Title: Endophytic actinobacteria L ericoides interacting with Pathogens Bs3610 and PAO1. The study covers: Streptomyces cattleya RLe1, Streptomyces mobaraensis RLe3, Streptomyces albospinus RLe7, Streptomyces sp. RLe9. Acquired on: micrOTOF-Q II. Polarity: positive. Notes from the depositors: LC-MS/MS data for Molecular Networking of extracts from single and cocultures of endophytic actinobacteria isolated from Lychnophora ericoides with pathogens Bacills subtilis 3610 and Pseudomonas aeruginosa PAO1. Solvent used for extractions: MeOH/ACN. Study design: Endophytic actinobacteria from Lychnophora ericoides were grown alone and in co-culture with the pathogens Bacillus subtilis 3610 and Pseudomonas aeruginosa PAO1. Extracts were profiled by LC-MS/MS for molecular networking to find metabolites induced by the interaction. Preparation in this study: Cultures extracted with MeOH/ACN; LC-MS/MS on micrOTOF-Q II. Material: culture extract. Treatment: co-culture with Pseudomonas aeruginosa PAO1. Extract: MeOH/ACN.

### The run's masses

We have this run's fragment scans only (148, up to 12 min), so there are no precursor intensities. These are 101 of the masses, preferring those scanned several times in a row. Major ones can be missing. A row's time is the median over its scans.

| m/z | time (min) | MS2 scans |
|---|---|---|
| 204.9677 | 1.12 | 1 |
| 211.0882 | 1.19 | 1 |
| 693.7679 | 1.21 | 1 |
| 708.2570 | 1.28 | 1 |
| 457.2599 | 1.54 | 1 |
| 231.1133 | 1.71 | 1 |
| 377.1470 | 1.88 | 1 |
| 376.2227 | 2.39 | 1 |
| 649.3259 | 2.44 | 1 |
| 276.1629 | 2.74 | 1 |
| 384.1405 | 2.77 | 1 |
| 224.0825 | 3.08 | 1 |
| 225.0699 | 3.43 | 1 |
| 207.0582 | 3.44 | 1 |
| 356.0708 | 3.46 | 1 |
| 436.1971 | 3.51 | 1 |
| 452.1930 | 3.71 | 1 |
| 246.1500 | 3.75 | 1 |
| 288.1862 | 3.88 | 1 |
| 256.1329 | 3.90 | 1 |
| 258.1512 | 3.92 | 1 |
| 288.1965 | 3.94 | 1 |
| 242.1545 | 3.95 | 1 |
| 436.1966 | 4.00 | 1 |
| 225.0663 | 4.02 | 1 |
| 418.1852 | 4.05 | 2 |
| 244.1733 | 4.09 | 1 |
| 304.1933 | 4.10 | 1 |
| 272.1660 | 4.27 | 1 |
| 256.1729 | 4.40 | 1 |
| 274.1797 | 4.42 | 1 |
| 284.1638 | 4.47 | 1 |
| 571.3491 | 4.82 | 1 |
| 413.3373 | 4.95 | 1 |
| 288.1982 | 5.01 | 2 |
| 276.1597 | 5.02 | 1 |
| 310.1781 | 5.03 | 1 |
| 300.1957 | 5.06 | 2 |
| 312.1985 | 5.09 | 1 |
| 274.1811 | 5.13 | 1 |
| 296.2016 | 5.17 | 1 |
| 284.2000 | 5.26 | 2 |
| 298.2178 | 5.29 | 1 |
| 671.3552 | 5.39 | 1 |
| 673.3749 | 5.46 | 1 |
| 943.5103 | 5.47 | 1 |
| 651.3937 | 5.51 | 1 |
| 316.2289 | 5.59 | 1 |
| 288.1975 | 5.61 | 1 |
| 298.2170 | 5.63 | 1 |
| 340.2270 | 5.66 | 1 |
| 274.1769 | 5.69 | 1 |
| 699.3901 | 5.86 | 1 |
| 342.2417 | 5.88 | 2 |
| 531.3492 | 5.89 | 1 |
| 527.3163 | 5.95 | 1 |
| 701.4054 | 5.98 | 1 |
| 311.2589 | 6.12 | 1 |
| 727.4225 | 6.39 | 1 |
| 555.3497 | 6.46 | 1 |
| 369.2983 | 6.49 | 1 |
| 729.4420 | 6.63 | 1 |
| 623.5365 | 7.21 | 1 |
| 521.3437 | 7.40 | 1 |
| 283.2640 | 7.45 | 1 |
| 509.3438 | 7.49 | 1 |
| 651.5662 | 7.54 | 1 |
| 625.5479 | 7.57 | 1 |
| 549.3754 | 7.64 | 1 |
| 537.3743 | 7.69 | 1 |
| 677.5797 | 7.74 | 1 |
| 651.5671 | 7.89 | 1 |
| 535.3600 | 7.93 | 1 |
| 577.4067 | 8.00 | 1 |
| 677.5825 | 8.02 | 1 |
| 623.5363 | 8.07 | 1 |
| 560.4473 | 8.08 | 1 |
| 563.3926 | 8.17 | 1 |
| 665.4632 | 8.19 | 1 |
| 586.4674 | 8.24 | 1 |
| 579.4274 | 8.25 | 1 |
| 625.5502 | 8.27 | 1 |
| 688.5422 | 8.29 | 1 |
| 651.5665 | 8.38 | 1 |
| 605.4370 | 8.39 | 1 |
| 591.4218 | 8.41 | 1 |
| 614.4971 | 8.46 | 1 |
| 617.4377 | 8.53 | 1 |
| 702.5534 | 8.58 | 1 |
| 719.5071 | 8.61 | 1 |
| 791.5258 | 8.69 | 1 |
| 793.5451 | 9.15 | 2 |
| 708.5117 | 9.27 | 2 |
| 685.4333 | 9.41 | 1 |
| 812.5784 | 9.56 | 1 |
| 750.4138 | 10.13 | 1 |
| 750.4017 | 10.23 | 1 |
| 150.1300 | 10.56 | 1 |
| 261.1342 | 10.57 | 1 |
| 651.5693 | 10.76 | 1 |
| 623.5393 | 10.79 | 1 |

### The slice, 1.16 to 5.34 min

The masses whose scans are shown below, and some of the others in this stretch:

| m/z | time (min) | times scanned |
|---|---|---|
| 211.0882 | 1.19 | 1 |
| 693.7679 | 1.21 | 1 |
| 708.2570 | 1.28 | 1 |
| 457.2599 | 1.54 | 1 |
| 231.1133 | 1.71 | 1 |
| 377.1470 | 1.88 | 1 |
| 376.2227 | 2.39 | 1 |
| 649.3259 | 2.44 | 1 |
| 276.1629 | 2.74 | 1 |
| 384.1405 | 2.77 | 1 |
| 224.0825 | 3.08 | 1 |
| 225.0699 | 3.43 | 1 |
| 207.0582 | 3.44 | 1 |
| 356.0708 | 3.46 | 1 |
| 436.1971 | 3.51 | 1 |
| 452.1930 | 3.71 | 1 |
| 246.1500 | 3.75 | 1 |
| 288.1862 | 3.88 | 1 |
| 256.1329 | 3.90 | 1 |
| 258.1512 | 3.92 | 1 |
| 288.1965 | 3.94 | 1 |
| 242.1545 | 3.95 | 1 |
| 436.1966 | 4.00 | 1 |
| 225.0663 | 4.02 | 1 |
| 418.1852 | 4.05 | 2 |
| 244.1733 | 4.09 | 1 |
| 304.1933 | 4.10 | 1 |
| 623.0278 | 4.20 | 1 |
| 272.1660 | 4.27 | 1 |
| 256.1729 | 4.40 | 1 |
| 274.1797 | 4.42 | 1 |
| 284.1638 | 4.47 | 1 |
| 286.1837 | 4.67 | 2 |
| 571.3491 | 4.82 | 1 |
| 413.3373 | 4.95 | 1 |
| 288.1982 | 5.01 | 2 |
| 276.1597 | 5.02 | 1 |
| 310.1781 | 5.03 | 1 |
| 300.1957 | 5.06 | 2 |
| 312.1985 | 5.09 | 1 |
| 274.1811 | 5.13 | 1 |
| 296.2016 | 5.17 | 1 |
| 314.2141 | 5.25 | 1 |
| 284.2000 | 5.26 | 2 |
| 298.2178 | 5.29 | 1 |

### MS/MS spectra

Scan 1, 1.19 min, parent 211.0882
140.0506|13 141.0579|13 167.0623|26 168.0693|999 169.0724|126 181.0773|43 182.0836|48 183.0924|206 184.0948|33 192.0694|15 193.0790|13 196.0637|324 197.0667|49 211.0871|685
[M+H]+ of Pyocyanin (C13H10N2O); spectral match. Cn1c2cccc(=O)c-2nc2ccccc21.
Peak assignments:
- 140.0506 C10H6N+ (loss of C3H5NO)
- 167.0623 C11H7N2+ (loss of C2H4O)
- 181.0773 C12H9N2+ (loss of CH2O)
- 183.0924 C12H11N2+ (loss of CO)
- 193.0790 C13H9N2+ (loss of H2O)
- 211.0871 precursor

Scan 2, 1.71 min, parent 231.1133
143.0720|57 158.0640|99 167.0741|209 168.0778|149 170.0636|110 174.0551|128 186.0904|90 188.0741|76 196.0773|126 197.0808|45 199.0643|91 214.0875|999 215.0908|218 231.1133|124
C13H15N2O2+; most likely C13H14N2O2 as [M+H]+. No structure assigned. (p = 0.96).
Peak assignments:
- 174.0551 C10H8NO2+ (loss of C3H7N)
- 186.0904 C12H12NO+ (loss of CH3NO)
- 196.0773 C13H10NO+ (loss of H2O + NH3)
- 214.0875 C13H12NO2+ (loss of NH3)
- 231.1133 precursor

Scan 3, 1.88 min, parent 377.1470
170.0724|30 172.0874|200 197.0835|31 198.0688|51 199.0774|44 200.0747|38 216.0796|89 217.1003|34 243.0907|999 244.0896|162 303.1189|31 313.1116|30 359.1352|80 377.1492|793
[M+H]+ of C17H20N4O6: Riboflavin, Cc1cc2nc3c(=O)[nH]c(=O)nc-3n(CC(O)C(O)C(O)CO)c2cc1C. (p = 0.94). Likely class: Pteridines and derivatives.
Peak assignments:
- 172.0874 C10H10N3+
- 199.0774 C13H11O2+ (loss of C4H10N4O4)
- 243.0907 C12H11N4O2+ (*n1c2nc(=O)[nH]c(=O)c-2nc2cc(C)c(C)cc21)
- 244.0896 C16H10N3+
- 359.1352 C17H19N4O5+ (loss of H2O)
- 377.1492 precursor
Ranked candidates for C17H20N4O6 [M+H]+:
- Riboflavin, Cc1cc2nc3c(=O)[nH]c(=O)nc-3n(CC(O)C(O)C(O)CO)c2cc1C 94%
- none of these 6%

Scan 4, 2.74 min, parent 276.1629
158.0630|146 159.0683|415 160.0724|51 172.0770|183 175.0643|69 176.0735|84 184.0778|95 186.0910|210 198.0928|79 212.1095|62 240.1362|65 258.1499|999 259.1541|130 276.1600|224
C16H22NO3+; most likely C16H21NO3 as [M+H]+. No structure assigned. (p = 0.93). Likely class: Quinolines and derivatives.
Peak assignments:
- 172.0770 C11H10NO+ (loss of C5H12O2)
- 176.0735 C10H10NO2+ (loss of C6H12O)
- 186.0910 C12H12NO+ (loss of C4H10O2)
- 198.0928 C13H12NO+
- 212.1095 C14H14NO+
- 258.1499 C16H20NO2+ (loss of H2O)
- 276.1600 precursor

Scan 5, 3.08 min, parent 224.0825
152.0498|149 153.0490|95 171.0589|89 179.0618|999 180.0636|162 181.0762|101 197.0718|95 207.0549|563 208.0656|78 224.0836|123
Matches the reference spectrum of phenazine-1-carboxamide. Formula C13H9N3O, ion [M+H]+, structure NC(=O)c1cccc2nc3ccccc3nc12. Regioisomers cannot be ruled out by MS2. Compound class: Organoheterocyclic compounds / Diazanaphthalenes.
Peak assignments:
- 152.0498 C11H6N+ (loss of C2H4N2O)
- 179.0618 C12H7N2+ (loss of CH3NO)
- 197.0718 C12H9N2O+ (loss of HCN)
- 207.0549 C13H7N2O+ (loss of NH3)
- 224.0836 precursor

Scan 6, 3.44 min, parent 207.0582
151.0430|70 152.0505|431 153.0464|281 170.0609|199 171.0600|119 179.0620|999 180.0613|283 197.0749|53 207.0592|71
The ion is C13H7N2O+. (p = 1.00).
Peak assignments:
- 152.0505 C11H6N+ (loss of C2HNO)
- 179.0620 C12H7N2+ (loss of CO)

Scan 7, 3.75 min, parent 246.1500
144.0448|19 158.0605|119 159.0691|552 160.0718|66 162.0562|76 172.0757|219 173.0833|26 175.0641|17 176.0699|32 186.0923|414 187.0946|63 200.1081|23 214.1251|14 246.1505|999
C15H20NO2+; most likely C15H19NO2 as [M+H]+. No structure assigned. (p = 0.99).
Peak assignments:
- 158.0605 C10H8NO+ (loss of C5H12O)
- 162.0562 C9H8NO2+ (loss of C6H12)
- 172.0757 C11H10NO+ (loss of C4H10O)
- 176.0699 C10H10NO2+ (loss of C5H10)
- 186.0923 C12H12NO+ (loss of C3H8O)
- 200.1081 C13H14NO+ (loss of C2H6O)
- 246.1505 precursor
Ranked candidates for C15H19NO2 [M+H]+:
- 2-hexyl-1-hydroxyquinolin-4-one, CCCCCCc1cc(=O)c2ccccc2n1O 47%
- none of these 53%

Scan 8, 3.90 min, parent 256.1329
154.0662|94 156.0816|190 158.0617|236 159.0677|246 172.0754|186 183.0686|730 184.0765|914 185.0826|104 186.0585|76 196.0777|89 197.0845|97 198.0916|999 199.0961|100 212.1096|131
Level 4: C16H17NO2 | [M+H]+.
Peak assignments:
- 154.0662 C11H8N+ (loss of C5H10O2)
- 156.0816 C11H10N+ (loss of C5H8O2)
- 158.0617 C10H8NO+ (loss of C6H10O)
- 172.0754 C11H10NO+ (loss of C5H8O)
- 184.0765 C12H10NO+ (loss of C4H8O)
- 196.0777 C13H10NO+ (loss of C3H8O)
- 198.0916 C13H12NO+ (loss of C3H6O)
- 212.1096 C14H14NO+ (loss of C2H4O)

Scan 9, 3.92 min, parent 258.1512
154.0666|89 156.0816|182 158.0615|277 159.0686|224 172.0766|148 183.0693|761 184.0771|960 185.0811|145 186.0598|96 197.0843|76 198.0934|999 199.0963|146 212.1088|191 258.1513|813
Precursor loses C2H6O to 212.1088. Candidate ion formulas, none certain: C16H20NO2+, score 0.90. The first would be C16H19NO2 as [M+H]+. Under C16H20NO2+: peaks explained: 212.1088 C14H14NO+, 198.0934 C13H12NO+, 184.0771 C12H10NO+, 172.0766 C11H10NO+, 158.0615 C10H8NO+, 156.0816 C11H10N+, 154.0666 C11H8N+.

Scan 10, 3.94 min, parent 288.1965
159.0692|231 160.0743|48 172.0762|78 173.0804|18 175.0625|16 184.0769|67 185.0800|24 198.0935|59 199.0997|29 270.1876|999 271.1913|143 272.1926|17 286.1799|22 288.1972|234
The ion is C18H26NO2+. (p = 1.00). Likely class: Quinolines and derivatives.
Peak assignments:
- 172.0762 C11H10NO+ (loss of C7H16O)
- 270.1876 C18H24NO+ (loss of H2O)
- 288.1972 precursor

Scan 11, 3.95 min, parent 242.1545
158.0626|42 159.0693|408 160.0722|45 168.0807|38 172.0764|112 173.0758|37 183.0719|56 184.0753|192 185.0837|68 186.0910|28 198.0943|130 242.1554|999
C16H19NO, [M+H]+: 2-(hept-2-en-1-yl)quinolin-4(1H)-one or an isomer (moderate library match). CCCCC=CCc1cc(=O)c2ccccc2[nH]1. (Organoheterocyclic compounds / Quinolines and derivatives).
Peak assignments:
- 158.0626 C10H8NO+ (loss of C6H12)
- 172.0764 C11H10NO+ (loss of C5H10)
- 184.0753 C12H10NO+ (loss of C4H10)
- 186.0910 C12H12NO+ (loss of C4H8)
- 198.0943 C13H12NO+ (loss of C3H8)
- 242.1554 precursor

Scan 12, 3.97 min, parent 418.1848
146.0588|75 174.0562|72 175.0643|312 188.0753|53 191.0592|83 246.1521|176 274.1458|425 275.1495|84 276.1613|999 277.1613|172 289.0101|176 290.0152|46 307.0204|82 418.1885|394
Candidate ion formulas, none certain: C22H28NO7+, score 0.10.

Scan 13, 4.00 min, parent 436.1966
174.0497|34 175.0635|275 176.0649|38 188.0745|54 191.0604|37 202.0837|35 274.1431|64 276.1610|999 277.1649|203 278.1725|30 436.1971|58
Candidate ion formulas, none certain: C26H30NO3S+, score 0.38.

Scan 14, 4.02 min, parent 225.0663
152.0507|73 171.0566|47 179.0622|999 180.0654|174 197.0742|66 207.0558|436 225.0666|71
[M+H]+ of C13H8N2O2: phenazine-1-carboxylic acid, O=C(O)c1cccc2nc3ccccc3nc12. (p = 0.95). Likely class: Diazanaphthalenes.
Peak assignments:
- 152.0507 C11H6N+ (loss of C2H3NO2)
- 171.0566 C10H7N2O+ (loss of C3H2O)
- 179.0622 C12H7N2+ (loss of CH2O2)
- 197.0742 C12H9N2O+ (loss of CO)
- 207.0558 C13H7N2O+ (loss of H2O)
- 225.0666 precursor
Ranked candidates for C13H8N2O2 [M+H]+:
- phenazine-1-carboxylic acid, O=C(O)c1cccc2nc3ccccc3nc12 95%
- none of these 5%

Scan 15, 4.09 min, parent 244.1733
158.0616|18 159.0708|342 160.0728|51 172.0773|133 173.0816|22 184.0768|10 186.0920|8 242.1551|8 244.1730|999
Best ion formula, uncertain: C16H22NO+. This scan alone may not settle the call.

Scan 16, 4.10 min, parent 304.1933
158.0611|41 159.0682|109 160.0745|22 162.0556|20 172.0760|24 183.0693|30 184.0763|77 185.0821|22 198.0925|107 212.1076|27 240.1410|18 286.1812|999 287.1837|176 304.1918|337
The ion is C18H26NO3+. (p = 0.97). Likely class: Quinolines and derivatives.
Peak assignments:
- 158.0611 C10H8NO+ (loss of C8H18O2)
- 286.1812 C18H24NO2+ (loss of H2O)
- 304.1918 precursor

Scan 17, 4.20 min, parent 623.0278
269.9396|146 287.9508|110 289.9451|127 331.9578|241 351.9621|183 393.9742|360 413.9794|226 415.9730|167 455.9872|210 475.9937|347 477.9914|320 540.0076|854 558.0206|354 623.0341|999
Candidate ion formulas, none certain: C27H15N2O14S+, score 0.13.

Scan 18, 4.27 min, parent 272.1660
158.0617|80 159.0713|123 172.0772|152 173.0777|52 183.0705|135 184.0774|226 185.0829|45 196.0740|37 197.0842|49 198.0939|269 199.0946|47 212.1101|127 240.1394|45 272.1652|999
C17H22NO2+; most likely C17H21NO2 as [M+H]+. No structure assigned. (p = 0.94).
Peak assignments:
- 158.0617 C10H8NO+ (loss of C7H14O)
- 172.0772 C11H10NO+ (loss of C6H12O)
- 184.0774 C12H10NO+ (loss of C5H12O)
- 198.0939 C13H12NO+ (loss of C4H10O)
- 212.1101 C14H14NO+ (loss of C3H8O)
- 240.1394 C16H18NO+ (loss of CH4O)
- 272.1652 precursor
Ranked candidates for C17H21NO2 [M+H]+:
- HMHQ-N-oxide:db, CCCCC=CCc1c(C)c(O)c2ccccc2[n+]1[O-] 18%
- CCCCCCC=Cc1cc(=O)c2ccccc2n1O (in silico) 14%
- none of these 68%

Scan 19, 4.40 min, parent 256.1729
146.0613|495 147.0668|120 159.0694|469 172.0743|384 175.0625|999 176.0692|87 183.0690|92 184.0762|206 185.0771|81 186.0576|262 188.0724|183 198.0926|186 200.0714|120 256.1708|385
Reads as calcium adduct ion (CaC13H28O2+). (p = 0.89)

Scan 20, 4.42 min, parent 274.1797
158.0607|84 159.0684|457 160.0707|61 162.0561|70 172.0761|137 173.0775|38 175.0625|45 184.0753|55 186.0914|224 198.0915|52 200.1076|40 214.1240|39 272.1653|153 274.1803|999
C17H24NO2+; most likely C17H23NO2 as [M+H]+. No structure assigned. (p = 0.95).
Peak assignments:
- 158.0607 C10H8NO+ (loss of C7H16O)
- 162.0561 C9H8NO2+ (loss of C8H16)
- 172.0761 C11H10NO+ (loss of C6H14O)
- 186.0914 C12H12NO+ (loss of C5H12O)
- 200.1076 C13H14NO+ (loss of C4H10O)
- 214.1240 C14H16NO+ (loss of C3H8O)
- 274.1803 precursor
Ranked candidates for C17H23NO2 [M+H]+:
- 2-n-octyl-4-hydroxyquinoline N-oxide, CCCCCCCCc1cc(O)c2ccccc2[n+]1[O-] 48%
- 2-heptyl-1-methoxy-4(1H)-quinolinone, CCCCCCCc1cc(=O)c2ccccc2n1OC 5%
- none of these 47%

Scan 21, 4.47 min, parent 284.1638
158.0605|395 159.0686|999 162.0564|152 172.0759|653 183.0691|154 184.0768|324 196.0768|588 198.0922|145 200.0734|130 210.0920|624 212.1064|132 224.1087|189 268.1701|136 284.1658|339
Level 3: related to the [M+H]+ ion of a known compound, CCCCCC=CCc1c(C)c(O)c2ccccc2[n+]1[O-], with -H2 (-2.0157 Da). 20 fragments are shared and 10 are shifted. Formula C18H21NO2, [M+H]+. Probably two fewer hydrogens (one more ring or double bond); the site is not known. The formula is firmer than the structure.
Peak assignments:
- 158.0605 C10H8NO+ (loss of C8H14O)
- 162.0564 C9H8NO2+ (loss of C9H14)
- 172.0759 C11H10NO+ (loss of C7H12O)
- 184.0768 C12H10NO+ (loss of C6H12O)
- 196.0768 C13H10NO+ (loss of C5H12O)
- 198.0922 C13H12NO+ (loss of C5H10O)
- 200.0734 C12H10NO2+ (loss of C6H12)
- 210.0920 C14H12NO+ (loss of C4H10O)
- 212.1064 C14H14NO+ (loss of C4H8O)
- 224.1087 C15H14NO+ (loss of C3H8O)
- 284.1658 precursor

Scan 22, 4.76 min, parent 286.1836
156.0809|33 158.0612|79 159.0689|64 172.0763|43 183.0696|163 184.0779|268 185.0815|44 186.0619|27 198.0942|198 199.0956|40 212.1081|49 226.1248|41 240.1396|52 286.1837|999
C18H24NO2+; most likely C18H23NO2 as [M+H]+. No structure assigned. (p = 0.96). Likely class: Quinolines and derivatives.
Peak assignments:
- 156.0809 C11H10N+ (loss of C7H14O2)
- 158.0612 C10H8NO+ (loss of C8H16O)
- 172.0763 C11H10NO+ (loss of C7H14O)
- 184.0779 C12H10NO+ (loss of C6H14O)
- 198.0942 C13H12NO+ (loss of C5H12O)
- 212.1081 C14H14NO+ (loss of C4H10O)
- 226.1248 C15H16NO+ (loss of C3H8O)
- 240.1396 C16H18NO+ (loss of C2H6O)
- 286.1837 precursor
Ranked candidates for C18H23NO2 [M+H]+:
- 1-hydroxy-2-(non-1-en-1-yl)quinolin-4-one, CCCCCCCC=Cc1cc(=O)c2ccccc2n1O 49%
- CCCCCC=CCc1c(C)c(O)c2ccccc2[n+]1[O-] 16%
- 3-hydroxy-2-non-1-enyl-3H-quinolin-4-one, CCCCCCCC=CC1=Nc2ccccc2C(=O)C1O 4%
- none of these 31%

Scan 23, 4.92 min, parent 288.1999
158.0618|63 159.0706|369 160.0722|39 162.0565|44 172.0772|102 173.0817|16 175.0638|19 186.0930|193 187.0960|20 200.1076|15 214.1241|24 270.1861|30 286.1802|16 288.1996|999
The ion is C18H26NO2+.

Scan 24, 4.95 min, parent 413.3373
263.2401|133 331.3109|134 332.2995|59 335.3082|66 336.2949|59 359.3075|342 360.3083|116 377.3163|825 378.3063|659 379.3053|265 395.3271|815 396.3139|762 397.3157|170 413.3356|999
C23H45N2O4+; most likely C23H44N2O4 as [M+H]+. No structure assigned. (p = 0.95). Likely class: Carboxylic acids and derivatives.
Peak assignments:
- 263.2401 C18H31O+ (loss of C5H14N2O3)
- 331.3109 C22H39N2+
- 332.2995 C22H38NO+
- 335.3082 C21H39N2O+ (loss of C2H6O3)
- 336.2949 C21H38NO2+ (loss of C2H7NO2)
- 359.3075 C23H39N2O+ (loss of 3 H2O)
- 377.3163 C23H41N2O2+ (loss of 2 H2O)
- 378.3063 C23H40NO3+ (loss of H2O + NH3)
- 395.3271 C23H43N2O3+ (loss of H2O)
- 396.3139 C23H42NO4+ (loss of NH3)
- 413.3356 precursor

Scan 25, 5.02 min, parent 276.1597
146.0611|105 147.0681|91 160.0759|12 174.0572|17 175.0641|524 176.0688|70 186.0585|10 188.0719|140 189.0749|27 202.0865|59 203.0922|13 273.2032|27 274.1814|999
C16H22NO3+; most likely C16H21NO3 as [M+H]+. No structure assigned.

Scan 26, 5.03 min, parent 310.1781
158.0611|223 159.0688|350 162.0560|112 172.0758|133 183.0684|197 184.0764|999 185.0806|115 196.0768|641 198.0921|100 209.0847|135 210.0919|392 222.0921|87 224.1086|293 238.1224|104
Candidate ion formulas, none certain: C15H24N3O4+, score 0.30; C20H24NO2+, score 0.18.

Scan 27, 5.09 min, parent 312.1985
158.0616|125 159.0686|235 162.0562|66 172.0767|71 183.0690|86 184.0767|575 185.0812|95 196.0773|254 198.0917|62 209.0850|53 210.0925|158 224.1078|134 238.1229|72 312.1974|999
Level 3: related to the [M+H]+ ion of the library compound, CCCCCC=CCc1c(C)c(O)c2ccccc2[n+]1[O-], with +C2H2 (+26.0157 Da). 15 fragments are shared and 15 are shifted. Likely C20H25NO2, observed as [M+H]+. Likely change: C2H2 more (two carbons and a double bond). The link is tentative.
Peak assignments:
- 158.0616 C10H8NO+ (loss of C10H18O)
- 162.0562 C9H8NO2+ (loss of C11H18)
- 172.0767 C11H10NO+ (loss of C9H16O)
- 184.0767 C12H10NO+ (loss of C8H16O)
- 196.0773 C13H10NO+ (loss of C7H16O)
- 198.0917 C13H12NO+ (loss of C7H14O)
- 210.0925 C14H12NO+ (loss of C6H14O)
- 224.1078 C15H14NO+ (loss of C5H12O)
- 238.1229 C16H16NO+ (loss of C4H10O)
- 312.1974 precursor

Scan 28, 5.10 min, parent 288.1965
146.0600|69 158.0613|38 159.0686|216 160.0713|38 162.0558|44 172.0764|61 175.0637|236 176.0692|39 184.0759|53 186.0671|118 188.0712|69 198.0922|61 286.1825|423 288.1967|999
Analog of HMNQ (CCCCCCCCCc1[nH]c2ccccc2c(=O)c1C); mass difference +1.9793, +O -CH2. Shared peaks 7, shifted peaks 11. Likely C18H25NO2, observed as [M+H]+. The link is tentative.
Peak assignments:
- 146.0600 C9H8NO+ (loss of C9H18O)
- 162.0558 C9H8NO2+ (loss of C9H18)
- 172.0764 C11H10NO+ (loss of C7H16O)
- 188.0712 C11H10NO2+ (loss of C7H16)
- 288.1967 precursor

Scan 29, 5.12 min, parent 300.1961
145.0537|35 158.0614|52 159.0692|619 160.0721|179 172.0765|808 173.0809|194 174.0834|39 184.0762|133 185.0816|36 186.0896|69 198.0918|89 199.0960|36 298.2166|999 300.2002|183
C19H26NO2+; most likely C19H25NO2 as [M+H]+. No structure assigned. (p = 0.95). Likely class: Quinolines and derivatives.
Peak assignments:
- 158.0614 C10H8NO+ (loss of C9H18O)
- 172.0765 C11H10NO+ (loss of C8H16O)
- 184.0762 C12H10NO+ (loss of C7H16O)
- 198.0918 C13H12NO+ (loss of C6H14O)
- 300.2002 precursor
Ranked candidates for C19H25NO2 [M+H]+:
- 1-hydroxy-3-methyl-2-[(E)-non-2-enyl]quinolin-4-one, CCCCCCC=CCc1c(C)c(=O)c2ccccc2n1O 48%
- none of these 52%

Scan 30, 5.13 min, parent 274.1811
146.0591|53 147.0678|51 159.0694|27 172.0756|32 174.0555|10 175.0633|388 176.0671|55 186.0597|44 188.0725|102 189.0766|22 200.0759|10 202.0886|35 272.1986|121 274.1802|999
C17H24NO2+; most likely C17H23NO2 as [M+H]+. No structure assigned. (p = 0.99). Likely class: Quinolines and derivatives.
Peak assignments:
- 146.0591 C9H8NO+ (loss of C8H16O)
- 172.0756 C11H10NO+ (loss of C6H14O)
- 188.0725 C11H10NO2+ (loss of C6H14)
- 202.0886 C12H12NO2+ (loss of C5H12)
- 274.1802 precursor
Ranked candidates for C17H23NO2 [M+H]+:
- 1-hydroxy-2-octylquinolin-4-one, CCCCCCCCc1cc(=O)c2ccccc2n1O 11%
- 3-hydroxy-2-octyl-1H-quinolin-4-one, CCCCCCCCc1nc2ccccc2c(O)c1O (in silico) 11%
- 2-heptyl-1-methoxy-4(1H)-quinolinone, CCCCCCCc1cc(=O)c2ccccc2n1OC 7%
- CCCCCCCc1[nH]c2ccccc2c(=O)c1OC (in silico) 3%
- none of these 68%

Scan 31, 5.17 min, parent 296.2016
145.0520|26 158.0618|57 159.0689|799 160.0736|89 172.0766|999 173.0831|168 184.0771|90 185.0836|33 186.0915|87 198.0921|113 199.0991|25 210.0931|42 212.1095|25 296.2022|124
The ion is C20H26NO+. (p = 0.99). Likely class: Quinolines and derivatives.
Peak assignments:
- 158.0618 C10H8NO+ (loss of C10H18)
- 172.0766 C11H10NO+ (loss of C9H16)
- 184.0771 C12H10NO+ (loss of C8H16)
- 186.0915 C12H12NO+ (loss of C8H14)
- 198.0921 C13H12NO+ (loss of C7H14)
- 210.0931 C14H12NO+ (loss of C6H14)
- 296.2022 precursor

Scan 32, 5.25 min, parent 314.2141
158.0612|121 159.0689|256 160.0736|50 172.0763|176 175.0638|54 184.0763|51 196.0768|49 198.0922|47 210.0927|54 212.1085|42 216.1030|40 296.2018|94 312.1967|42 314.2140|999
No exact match. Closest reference: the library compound, CCCCCC=CCc1c(C)c(O)c2ccccc2[n+]1[O-] ([M+H]+ 286.1802), shifted by +28.0313 (+C2H4). (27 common, 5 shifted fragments) That gives C20H27NO2 ([M+H]+). Treat the relationship as a lead only.
Peak assignments:
- 158.0612 C10H8NO+ (loss of C10H20O)
- 172.0763 C11H10NO+ (loss of C9H18O)
- 184.0763 C12H10NO+ (loss of C8H18O)
- 198.0922 C13H12NO+ (loss of C7H16O)
- 212.1085 C14H14NO+ (loss of C6H14O)
- 216.1030 C13H14NO2+ (loss of C7H14)
- 296.2018 C20H26NO+ (loss of H2O)
- 314.2140 precursor

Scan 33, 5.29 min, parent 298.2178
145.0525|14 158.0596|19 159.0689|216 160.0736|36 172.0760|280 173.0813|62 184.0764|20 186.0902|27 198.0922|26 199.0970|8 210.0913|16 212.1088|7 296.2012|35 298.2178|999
Tentatively CCCCCCCCC=CCc1cc(=O)c2ccccc2[nH]1 or a related isomer (C20H27NO, [M+H]+). (p = 0.53). Likely class: Quinolines and derivatives.
Peak assignments:
- 158.0596 C10H8NO+ (loss of C10H20)
- 172.0760 C11H10NO+ (loss of C9H18)
- 184.0764 C12H10NO+ (loss of C8H18)
- 186.0902 C12H12NO+ (loss of C8H16)
- 198.0922 C13H12NO+ (loss of C7H16)
- 298.2178 precursor

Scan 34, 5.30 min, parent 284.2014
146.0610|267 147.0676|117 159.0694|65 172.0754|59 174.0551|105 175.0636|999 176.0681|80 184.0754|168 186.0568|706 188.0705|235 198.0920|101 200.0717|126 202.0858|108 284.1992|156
Reads as calcium adduct ion (CaC13H30N3O+). (p = 0.91)

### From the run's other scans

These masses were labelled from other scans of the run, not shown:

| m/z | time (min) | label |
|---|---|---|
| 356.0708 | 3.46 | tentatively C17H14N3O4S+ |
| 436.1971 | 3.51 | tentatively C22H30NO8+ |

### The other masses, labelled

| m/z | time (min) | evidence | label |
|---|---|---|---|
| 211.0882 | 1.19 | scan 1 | putatively Pyocyanin, C13H10N2O [M+H]+ |
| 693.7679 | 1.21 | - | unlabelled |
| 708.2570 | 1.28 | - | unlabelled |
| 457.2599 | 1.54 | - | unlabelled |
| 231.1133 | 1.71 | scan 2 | probably C13H14N2O2 [M+H]+ |
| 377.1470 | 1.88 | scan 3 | Riboflavin, C17H20N4O6 [M+H]+ |
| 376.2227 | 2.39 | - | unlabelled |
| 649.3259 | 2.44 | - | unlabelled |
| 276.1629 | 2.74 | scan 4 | probably C16H21NO3 [M+H]+ |
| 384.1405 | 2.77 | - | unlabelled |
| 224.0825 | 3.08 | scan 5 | putatively phenazine-1-carboxamide, C13H9N3O [M+H]+ |
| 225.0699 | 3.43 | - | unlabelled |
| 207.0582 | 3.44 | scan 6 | C13H7N2O+ |
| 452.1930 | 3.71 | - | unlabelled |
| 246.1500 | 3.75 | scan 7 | probably C15H19NO2 [M+H]+ |
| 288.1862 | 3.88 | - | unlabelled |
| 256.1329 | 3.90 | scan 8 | probably C16H17NO2 [M+H]+ |
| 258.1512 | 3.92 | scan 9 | unlabelled |
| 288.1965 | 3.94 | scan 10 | C18H26NO2+ |
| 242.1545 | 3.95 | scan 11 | tentatively 2-(hept-2-en-1-yl)quinolin-4(1H)-one or an isomer, C16H19NO [M+H]+ |
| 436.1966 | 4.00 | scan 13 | unlabelled |
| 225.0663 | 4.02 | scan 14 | phenazine-1-carboxylic acid, C13H8N2O2 [M+H]+ |
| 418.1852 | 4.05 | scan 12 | unlabelled |
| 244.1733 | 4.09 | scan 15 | tentatively C16H22NO+ |
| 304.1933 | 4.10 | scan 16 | C18H26NO3+ |
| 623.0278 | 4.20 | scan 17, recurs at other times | unlabelled (perhaps background, or a peak's tail) |
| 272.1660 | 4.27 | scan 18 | probably C17H21NO2 [M+H]+ |
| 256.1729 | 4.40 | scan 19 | probably a calcium adduct ion |
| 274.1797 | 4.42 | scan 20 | probably C17H23NO2 [M+H]+ |
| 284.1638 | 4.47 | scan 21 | probably C18H21NO2 [M+H]+ |
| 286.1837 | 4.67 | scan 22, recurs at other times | probably C18H23NO2 [M+H]+ (perhaps background, or a peak's tail) |
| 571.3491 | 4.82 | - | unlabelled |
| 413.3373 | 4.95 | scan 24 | probably C23H44N2O4 [M+H]+ |
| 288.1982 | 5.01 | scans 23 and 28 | probably C18H25NO2 [M+H]+ |
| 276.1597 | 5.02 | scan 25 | probably C16H21NO3 [M+H]+ |
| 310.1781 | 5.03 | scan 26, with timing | probably [M+Na]+ of the molecule that gives 288.1982 (C18H25NO2) |
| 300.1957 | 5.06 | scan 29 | probably C19H25NO2 [M+H]+ |
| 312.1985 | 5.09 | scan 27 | probably C20H25NO2 [M+H]+ |
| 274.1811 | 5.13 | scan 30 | probably C17H23NO2 [M+H]+ |
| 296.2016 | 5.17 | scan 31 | C20H26NO+ |
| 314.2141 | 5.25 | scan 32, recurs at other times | probably C20H27NO2 [M+H]+ (perhaps background, or a peak's tail) |
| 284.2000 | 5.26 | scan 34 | probably a calcium adduct ion |
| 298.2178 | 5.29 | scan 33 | tentatively CCCCCCCCC=CCc1cc(=O)c2ccccc2[nH]1 or an isomer, C20H27NO [M+H]+ |

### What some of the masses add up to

- At 5.01 min, 2 masses probably come from one molecule, C18H25NO2: 288.1982 [M+H]+ and 310.1781 [M+Na]+.